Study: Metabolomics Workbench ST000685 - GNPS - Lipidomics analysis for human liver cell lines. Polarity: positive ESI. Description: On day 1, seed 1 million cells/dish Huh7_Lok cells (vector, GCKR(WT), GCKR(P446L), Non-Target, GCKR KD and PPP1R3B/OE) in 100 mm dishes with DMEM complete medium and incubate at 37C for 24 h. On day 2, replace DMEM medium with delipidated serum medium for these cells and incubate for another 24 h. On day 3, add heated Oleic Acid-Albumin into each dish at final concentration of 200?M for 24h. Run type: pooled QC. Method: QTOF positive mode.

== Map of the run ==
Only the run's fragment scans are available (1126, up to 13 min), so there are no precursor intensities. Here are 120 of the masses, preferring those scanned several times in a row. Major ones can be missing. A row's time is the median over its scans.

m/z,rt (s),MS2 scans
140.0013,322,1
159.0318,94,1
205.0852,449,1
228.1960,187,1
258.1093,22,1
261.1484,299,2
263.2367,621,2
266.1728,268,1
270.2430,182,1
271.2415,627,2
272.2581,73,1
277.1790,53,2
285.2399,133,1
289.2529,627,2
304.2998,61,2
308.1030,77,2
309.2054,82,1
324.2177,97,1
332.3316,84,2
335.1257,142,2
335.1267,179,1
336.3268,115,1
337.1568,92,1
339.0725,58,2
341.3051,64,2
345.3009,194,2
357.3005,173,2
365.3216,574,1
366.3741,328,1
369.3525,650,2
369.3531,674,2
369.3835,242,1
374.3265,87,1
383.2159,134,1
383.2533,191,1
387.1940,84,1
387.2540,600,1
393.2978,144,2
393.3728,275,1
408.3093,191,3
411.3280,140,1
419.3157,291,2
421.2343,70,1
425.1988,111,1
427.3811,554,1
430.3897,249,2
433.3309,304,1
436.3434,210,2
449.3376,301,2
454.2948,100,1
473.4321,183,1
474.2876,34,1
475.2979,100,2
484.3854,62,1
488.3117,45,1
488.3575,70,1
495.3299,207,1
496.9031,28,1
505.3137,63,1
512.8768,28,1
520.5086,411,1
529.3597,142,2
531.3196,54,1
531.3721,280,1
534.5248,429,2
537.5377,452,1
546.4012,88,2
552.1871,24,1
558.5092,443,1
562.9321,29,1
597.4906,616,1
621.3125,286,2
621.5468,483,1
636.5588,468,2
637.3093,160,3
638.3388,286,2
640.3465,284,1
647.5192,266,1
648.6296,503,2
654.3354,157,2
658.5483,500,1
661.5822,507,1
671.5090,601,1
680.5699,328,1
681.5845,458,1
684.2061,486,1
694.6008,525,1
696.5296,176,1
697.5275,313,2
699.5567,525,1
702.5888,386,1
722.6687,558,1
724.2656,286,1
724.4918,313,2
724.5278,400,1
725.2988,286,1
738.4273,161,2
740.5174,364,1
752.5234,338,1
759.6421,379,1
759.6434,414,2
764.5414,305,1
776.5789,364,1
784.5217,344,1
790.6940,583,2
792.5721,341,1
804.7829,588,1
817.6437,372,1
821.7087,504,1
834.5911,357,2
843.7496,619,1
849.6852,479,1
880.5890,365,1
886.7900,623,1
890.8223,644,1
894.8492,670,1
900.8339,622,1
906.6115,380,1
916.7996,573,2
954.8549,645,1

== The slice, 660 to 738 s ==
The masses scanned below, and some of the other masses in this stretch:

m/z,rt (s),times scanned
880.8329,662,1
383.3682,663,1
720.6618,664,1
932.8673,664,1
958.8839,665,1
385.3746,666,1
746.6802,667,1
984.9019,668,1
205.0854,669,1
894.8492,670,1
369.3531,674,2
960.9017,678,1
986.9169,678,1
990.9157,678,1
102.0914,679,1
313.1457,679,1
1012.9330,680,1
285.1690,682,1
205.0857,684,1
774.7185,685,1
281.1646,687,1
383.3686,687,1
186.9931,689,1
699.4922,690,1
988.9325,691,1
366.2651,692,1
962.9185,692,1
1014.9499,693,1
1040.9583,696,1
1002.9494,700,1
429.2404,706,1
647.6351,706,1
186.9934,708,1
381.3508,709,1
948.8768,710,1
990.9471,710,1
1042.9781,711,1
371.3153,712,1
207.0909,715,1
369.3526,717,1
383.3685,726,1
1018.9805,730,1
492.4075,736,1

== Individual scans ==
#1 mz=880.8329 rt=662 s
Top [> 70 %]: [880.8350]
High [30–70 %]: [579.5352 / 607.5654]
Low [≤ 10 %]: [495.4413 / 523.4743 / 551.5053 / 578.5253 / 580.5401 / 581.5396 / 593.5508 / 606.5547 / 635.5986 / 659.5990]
Level 3: TG 52:0 | C55H106O6 | [M+NH4]+. Only the total of carbons and double bonds is known.
Peak formulas, by exact mass:
  m/z 880.8350 C55H110NO6+ precursor
  m/z 635.5986 C41H79O4+
  m/z 607.5654 C39H75O4+
  m/z 593.5508 C38H73O4+
  m/z 579.5352 C37H71O4+
  m/z 551.5053 C35H67O4+

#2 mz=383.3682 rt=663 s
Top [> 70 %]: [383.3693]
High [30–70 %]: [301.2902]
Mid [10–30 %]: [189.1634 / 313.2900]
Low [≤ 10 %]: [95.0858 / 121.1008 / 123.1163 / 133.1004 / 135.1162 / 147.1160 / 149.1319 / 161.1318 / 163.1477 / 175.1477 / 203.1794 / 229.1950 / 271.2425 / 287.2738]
Ion formula C28H47+; adduct and structure open. (p = 0.95). Likely class: Steroids and steroid derivatives.
Peak formulas, by exact mass:
  m/z 383.3693 C28H47+ precursor
  m/z 313.2900 C23H37+ (C5H10 lost)
  m/z 301.2902 C22H37+ (C6H10 lost)
  m/z 287.2738 C21H35+ (C7H12 lost)
  m/z 271.2425 C20H31+ (C8H16 lost)
  m/z 229.1950 C17H25+ (C11H22 lost)
  m/z 203.1794 C15H23+ (C13H24 lost)
  m/z 189.1634 C14H21+ (C14H26 lost)
  m/z 175.1477 C13H19+
  m/z 163.1477 C12H19+
  m/z 161.1318 C12H17+
  m/z 149.1319 C11H17+
  m/z 147.1160 C11H15+
  m/z 135.1162 C10H15+
  m/z 133.1004 C10H13+
  m/z 123.1163 C9H15+
  m/z 121.1008 C9H13+
  m/z 95.0858 C7H11+

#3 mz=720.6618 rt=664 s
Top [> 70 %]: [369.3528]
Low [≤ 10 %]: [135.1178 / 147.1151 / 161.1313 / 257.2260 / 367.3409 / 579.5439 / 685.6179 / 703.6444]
Tentatively the lipid CE 22:3 (C49H82O2, [M+NH4]+). (p = 0.88).
Peak formulas, by exact mass:
  m/z 369.3528 C27H45+

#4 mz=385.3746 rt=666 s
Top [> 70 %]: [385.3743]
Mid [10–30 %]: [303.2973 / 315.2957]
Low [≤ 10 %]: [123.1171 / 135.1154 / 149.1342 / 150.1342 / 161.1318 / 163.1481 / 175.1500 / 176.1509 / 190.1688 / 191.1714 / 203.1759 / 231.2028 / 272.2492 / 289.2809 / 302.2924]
Tentative composition C28H47+. What was isolated is the M+2 isotope of that ion.

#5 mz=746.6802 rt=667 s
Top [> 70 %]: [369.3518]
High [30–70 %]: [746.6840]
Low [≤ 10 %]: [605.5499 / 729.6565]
Lipid: CE 24:4 (C51H84O2, [M+NH4]+).
Peak formulas, by exact mass:
  m/z 746.6840 C51H88NO2+ precursor
  m/z 369.3518 C27H45+

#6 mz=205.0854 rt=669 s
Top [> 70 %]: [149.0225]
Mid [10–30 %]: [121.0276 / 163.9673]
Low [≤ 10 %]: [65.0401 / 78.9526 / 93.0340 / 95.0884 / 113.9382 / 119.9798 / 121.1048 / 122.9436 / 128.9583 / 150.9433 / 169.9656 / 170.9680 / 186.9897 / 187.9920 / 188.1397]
[M+H-H2O]+ of C12H14O4; probably Monobutyl phthalate, CCCCOC(=O)c1ccccc1C(=O)O or a near isomer. (p = 0.82). Likely class: Benzene and substituted derivatives.
Peak formulas, by exact mass:
  m/z 149.0225 C8H5O3+ (C4H8 lost)
  m/z 121.0276 C7H5O2+ (C5H8O lost)
Candidates for C12H14O4 [M+H-H2O]+, with the chance of each:
  Monobutyl phthalate, CCCCOC(=O)c1ccccc1C(=O)O: 0.39
  none of these: 0.61

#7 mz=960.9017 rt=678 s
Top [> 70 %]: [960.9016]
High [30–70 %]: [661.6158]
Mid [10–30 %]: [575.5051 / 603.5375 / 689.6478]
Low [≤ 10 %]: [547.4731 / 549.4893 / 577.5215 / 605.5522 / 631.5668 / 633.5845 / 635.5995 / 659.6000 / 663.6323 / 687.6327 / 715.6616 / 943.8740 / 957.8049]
Ion formula C61H118NO6+; adduct and structure open. (p = 1.00). Likely class: Glycerolipids.
Peak formulas, by exact mass:
  m/z 960.9016 C61H118NO6+ precursor
  m/z 943.8740 C61H115O6+ (NH3 lost)
  m/z 689.6478 C45H85O4+
  m/z 663.6323 C43H83O4+
  m/z 661.6158 C43H81O4+
  m/z 659.6000 C43H79O4+
  m/z 633.5845 C41H77O4+
  m/z 605.5522 C39H73O4+
  m/z 603.5375 C39H71O4+
  m/z 577.5215 C37H69O4+
  m/z 575.5051 C37H67O4+
  m/z 549.4893 C35H65O4+

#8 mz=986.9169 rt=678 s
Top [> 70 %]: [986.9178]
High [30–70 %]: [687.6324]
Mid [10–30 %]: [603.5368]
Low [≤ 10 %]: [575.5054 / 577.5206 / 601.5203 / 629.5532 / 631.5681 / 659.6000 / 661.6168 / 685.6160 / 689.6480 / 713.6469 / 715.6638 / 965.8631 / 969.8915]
Ion formula C63H120NO6+; adduct and structure open. (p = 0.99). Likely class: Glycerolipids.
Peak formulas, by exact mass:
  m/z 986.9178 C63H120NO6+ precursor
  m/z 713.6469 C47H85O4+
  m/z 689.6480 C45H85O4+
  m/z 661.6168 C43H81O4+
  m/z 659.6000 C43H79O4+
  m/z 631.5681 C41H75O4+
  m/z 603.5368 C39H71O4+
  m/z 575.5054 C37H67O4+

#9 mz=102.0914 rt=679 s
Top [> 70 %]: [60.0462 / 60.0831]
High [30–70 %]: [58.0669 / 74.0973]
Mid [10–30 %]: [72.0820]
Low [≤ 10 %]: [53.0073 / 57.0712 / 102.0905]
Tentative composition C5H12NO+.

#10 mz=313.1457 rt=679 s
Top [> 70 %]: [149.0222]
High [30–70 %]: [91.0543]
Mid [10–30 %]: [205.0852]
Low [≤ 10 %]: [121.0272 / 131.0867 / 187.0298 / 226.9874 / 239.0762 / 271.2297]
[M+H]+ of C19H20O4; probably Benzyl butyl phthalate, CCCCOC(=O)c1ccccc1C(=O)OCc1ccccc1 or a near isomer. (p = 0.80). Likely class: Benzene and substituted derivatives.
Peak formulas, by exact mass:
  m/z 205.0852 C12H13O3+ (C7H8O lost)
  m/z 149.0222 C8H5O3+ (C11H16O lost)
  m/z 121.0272 C7H5O2+ (C12H16O2 lost)
  m/z 91.0543 C7H7+
Candidates for C19H20O4 [M+H]+, with the chance of each:
  Benzyl butyl phthalate, CCCCOC(=O)c1ccccc1C(=O)OCc1ccccc1: 0.44
  none of these: 0.56

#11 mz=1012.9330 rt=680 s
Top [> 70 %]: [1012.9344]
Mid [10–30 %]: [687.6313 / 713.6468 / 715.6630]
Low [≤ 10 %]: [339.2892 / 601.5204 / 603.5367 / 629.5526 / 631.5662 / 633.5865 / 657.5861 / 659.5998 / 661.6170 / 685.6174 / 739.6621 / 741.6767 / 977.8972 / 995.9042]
triacylglycerol; TG 62:4; C65H118O6; [M+NH4]+.
Peak formulas, by exact mass:
  m/z 1012.9344 C65H122NO6+ precursor
  m/z 995.9042 C65H119O6+ (NH3 lost)
  m/z 741.6767 C49H89O4+
  m/z 739.6621 C49H87O4+
  m/z 715.6630 C47H87O4+
  m/z 713.6468 C47H85O4+
  m/z 687.6313 C45H83O4+
  m/z 661.6170 C43H81O4+
  m/z 659.5998 C43H79O4+
  m/z 629.5526 C41H73O4+
  m/z 603.5367 C39H71O4+
  m/z 601.5204 C39H69O4+

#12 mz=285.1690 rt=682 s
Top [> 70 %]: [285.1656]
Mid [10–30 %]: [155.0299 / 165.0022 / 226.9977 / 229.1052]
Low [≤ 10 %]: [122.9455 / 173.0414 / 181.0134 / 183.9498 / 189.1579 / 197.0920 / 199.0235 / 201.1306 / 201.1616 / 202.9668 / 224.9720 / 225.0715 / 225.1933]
Precursor loses C4H8 to 229.1052.

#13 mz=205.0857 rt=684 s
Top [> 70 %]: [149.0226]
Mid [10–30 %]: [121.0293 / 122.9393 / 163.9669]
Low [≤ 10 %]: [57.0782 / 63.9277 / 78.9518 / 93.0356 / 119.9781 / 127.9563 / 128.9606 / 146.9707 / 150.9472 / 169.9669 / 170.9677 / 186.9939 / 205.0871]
[M+H-H2O]+ of C12H14O4; probably Monobutyl phthalate, CCCCOC(=O)c1ccccc1C(=O)O or a near isomer. (p = 0.82). Likely class: Benzene and substituted derivatives.
Peak formulas, by exact mass:
  m/z 205.0871 C12H13O3+ precursor
  m/z 149.0226 C8H5O3+ (C4H8 lost)
  m/z 121.0293 C7H5O2+ (C5H8O lost)
Candidates for C12H14O4 [M+H-H2O]+, with the chance of each:
  Monobutyl phthalate, CCCCOC(=O)c1ccccc1C(=O)O: 0.39
  none of these: 0.61

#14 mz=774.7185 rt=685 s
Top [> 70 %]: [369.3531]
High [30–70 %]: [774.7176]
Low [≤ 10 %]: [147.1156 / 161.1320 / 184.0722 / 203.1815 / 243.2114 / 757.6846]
Tentatively the lipid CE 26:4 (C53H88O2, [M+NH4]+). (p = 0.65).
Peak formulas, by exact mass:
  m/z 774.7176 C53H92NO2+ precursor
  m/z 369.3531 C27H45+

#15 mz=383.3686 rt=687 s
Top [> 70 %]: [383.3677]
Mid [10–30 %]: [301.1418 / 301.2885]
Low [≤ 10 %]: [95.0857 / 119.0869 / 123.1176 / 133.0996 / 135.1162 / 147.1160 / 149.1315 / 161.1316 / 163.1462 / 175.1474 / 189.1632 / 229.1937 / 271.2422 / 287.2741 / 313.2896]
Small ions: 123.1176 C9H15+, 95.0857 C7H11+.

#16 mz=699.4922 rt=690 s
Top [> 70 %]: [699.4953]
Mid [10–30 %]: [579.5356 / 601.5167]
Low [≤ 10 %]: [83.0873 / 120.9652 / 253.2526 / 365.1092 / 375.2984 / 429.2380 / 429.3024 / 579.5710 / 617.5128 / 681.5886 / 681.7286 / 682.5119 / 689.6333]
Tentatively the lipid PA 34:0 (C37H73O8P, [M+Na]+). (p = 0.66).
Peak formulas, by exact mass:
  m/z 699.4953 C37H73NaO8P+ precursor
  m/z 617.5128 C37H70NaO5+ (H3O3P lost)
  m/z 601.5167 C37H70NaO4+ (H3PO4 lost)
  m/z 579.5356 C35H72NaO4+ (C2HO4P lost)

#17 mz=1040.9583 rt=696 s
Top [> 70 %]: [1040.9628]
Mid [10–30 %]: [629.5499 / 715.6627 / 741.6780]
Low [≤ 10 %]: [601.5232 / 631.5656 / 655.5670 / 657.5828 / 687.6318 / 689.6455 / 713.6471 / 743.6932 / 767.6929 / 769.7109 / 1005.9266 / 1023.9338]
Ion C67H126NO6+, likely [M+NH4]+ of C67H122O6; structure open. (p = 0.72).
Peak formulas, by exact mass:
  m/z 1040.9628 C67H126NO6+ precursor
  m/z 1023.9338 C67H123O6+ (NH3 lost)
  m/z 1005.9266 C67H121O5+ (H2O + NH3 lost)
  m/z 767.6929 C51H91O4+
  m/z 743.6932 C49H91O4+
  m/z 741.6780 C49H89O4+
  m/z 715.6627 C47H87O4+
  m/z 713.6471 C47H85O4+
  m/z 689.6455 C45H85O4+
  m/z 687.6318 C45H83O4+
  m/z 657.5828 C43H77O4+
  m/z 655.5670 C43H75O4+
  m/z 629.5499 C41H73O4+

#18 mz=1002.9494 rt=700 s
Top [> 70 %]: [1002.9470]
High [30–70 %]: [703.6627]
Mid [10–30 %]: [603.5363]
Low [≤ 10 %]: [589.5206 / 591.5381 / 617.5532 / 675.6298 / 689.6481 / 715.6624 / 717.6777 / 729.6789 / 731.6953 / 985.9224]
[M+NH4]+ of TG 61:2, C64H120O6 (rule-based lipid annotation). Only the total of carbons and double bonds is known.
Peak formulas, by exact mass:
  m/z 1002.9470 C64H124NO6+ precursor
  m/z 717.6777 C47H89O4+
  m/z 703.6627 C46H87O4+
  m/z 689.6481 C45H85O4+
  m/z 617.5532 C40H73O4+
  m/z 603.5363 C39H71O4+
  m/z 589.5206 C38H69O4+

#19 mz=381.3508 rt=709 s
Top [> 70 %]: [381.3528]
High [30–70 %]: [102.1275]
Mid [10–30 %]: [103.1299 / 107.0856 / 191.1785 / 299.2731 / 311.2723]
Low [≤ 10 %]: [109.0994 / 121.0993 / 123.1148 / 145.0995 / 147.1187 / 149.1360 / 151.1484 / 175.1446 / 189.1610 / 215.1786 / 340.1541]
Small ions: 151.1484 C11H19+, 107.0856 C8H11+, 102.1275 C6H16N+. Ranked ion formulas (unconfirmed): C23H45N2O2+ 0.09.

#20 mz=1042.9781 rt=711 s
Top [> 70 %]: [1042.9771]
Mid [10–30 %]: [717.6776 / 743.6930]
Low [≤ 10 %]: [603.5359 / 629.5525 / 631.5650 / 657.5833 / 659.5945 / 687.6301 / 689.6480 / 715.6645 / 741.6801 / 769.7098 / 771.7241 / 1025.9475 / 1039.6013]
Tentative composition C67H128NO6+. (p = 0.84).
Peak formulas, by exact mass:
  m/z 1042.9771 C67H128NO6+ precursor
  m/z 1025.9475 C67H125O6+ (NH3 lost)
  m/z 771.7241 C51H95O4+
  m/z 769.7098 C51H93O4+
  m/z 743.6930 C49H91O4+
  m/z 717.6776 C47H89O4+
  m/z 689.6480 C45H85O4+
  m/z 687.6301 C45H83O4+
  m/z 659.5945 C43H79O4+
  m/z 657.5833 C43H77O4+
  m/z 631.5650 C41H75O4+
  m/z 629.5525 C41H73O4+
  m/z 603.5359 C39H71O4+

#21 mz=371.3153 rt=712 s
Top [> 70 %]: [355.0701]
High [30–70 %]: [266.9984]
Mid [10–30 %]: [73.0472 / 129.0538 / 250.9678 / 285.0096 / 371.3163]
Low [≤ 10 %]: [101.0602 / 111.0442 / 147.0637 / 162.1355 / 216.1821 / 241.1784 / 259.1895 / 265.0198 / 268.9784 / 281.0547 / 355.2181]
Ion formula C22H43O4+; adduct and structure open.

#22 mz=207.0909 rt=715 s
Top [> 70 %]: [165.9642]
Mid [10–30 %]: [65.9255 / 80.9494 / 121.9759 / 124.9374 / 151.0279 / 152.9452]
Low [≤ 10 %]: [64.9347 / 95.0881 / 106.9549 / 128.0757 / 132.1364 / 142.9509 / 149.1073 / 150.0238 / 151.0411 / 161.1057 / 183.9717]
Likely calcium adduct ion: CaC8H18NONa+. (p = 0.67)

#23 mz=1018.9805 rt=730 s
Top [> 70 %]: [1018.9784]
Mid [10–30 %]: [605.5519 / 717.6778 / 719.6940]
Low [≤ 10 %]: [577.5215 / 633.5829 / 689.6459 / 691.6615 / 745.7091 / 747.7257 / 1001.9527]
Level 3: TG 62:1 | C65H124O6 | [M+NH4]+.
Peak formulas, by exact mass:
  m/z 1018.9784 C65H128NO6+ precursor
  m/z 747.7257 C49H95O4+
  m/z 745.7091 C49H93O4+
  m/z 719.6940 C47H91O4+
  m/z 717.6778 C47H89O4+
  m/z 691.6615 C45H87O4+
  m/z 689.6459 C45H85O4+
  m/z 633.5829 C41H77O4+
  m/z 605.5519 C39H73O4+
  m/z 577.5215 C37H69O4+

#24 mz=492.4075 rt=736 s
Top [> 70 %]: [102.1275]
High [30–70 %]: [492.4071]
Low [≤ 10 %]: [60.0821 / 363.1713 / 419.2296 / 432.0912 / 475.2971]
Small ions: 102.1275 C6H16N+. Ranked ion formulas (unconfirmed): C30H54NO4+ 0.60. Top candidate: [M+H]+ of C30H53NO4.

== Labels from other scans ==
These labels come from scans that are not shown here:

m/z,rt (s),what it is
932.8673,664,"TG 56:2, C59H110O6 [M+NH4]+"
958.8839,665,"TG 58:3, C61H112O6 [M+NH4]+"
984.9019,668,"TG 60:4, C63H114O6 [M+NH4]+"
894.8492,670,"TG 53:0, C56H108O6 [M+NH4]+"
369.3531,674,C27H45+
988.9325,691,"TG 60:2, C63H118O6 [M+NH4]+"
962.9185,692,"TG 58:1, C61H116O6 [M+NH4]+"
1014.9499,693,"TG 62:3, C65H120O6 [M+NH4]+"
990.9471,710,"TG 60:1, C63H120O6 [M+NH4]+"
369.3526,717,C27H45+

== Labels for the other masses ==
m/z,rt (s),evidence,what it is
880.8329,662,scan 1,"TG 52:0, C55H106O6 [M+NH4]+"
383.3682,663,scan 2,C28H47+
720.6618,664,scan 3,"tentatively CE 22:3, C49H82O2 [M+NH4]+"
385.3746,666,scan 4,perhaps an isotope peak of C28H47+
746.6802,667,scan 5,"CE 24:4, C51H84O2 [M+NH4]+"
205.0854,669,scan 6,"likely Monobutyl phthalate or an isomer, C12H14O4 [M+H-H2O]+, usually a lab contaminant"
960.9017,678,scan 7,C61H118NO6+
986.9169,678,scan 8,C63H120NO6+
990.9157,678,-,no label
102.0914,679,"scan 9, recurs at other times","tentatively C5H12NO+ (perhaps background, or a peak's tail)"
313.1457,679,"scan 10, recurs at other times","likely Benzyl butyl phthalate or an isomer, C19H20O4 [M+H]+, usually a lab contaminant (perhaps background, or a peak's tail)"
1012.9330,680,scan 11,"TG 62:4, C65H118O6 [M+NH4]+"
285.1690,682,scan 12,no label
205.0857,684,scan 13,"likely Monobutyl phthalate or an isomer, C12H14O4 [M+H-H2O]+, usually a lab contaminant"
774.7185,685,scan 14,"tentatively CE 26:4, C53H88O2 [M+NH4]+"
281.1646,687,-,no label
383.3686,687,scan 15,no label
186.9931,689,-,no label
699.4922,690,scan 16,"tentatively PA 34:0, C37H73O8P [M+Na]+"
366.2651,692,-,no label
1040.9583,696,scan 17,probably C67H122O6 [M+NH4]+
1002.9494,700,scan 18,"TG 61:2, C64H120O6 [M+NH4]+"
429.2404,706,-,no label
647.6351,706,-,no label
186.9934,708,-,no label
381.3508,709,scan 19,no label
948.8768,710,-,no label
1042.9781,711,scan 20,tentatively C67H128NO6+
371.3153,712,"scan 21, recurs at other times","probably C22H43O4+ (perhaps background, or a peak's tail)"
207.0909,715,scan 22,probably a calcium adduct ion
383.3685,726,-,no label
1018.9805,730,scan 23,"TG 62:1, C65H124O6 [M+NH4]+"
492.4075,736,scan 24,no label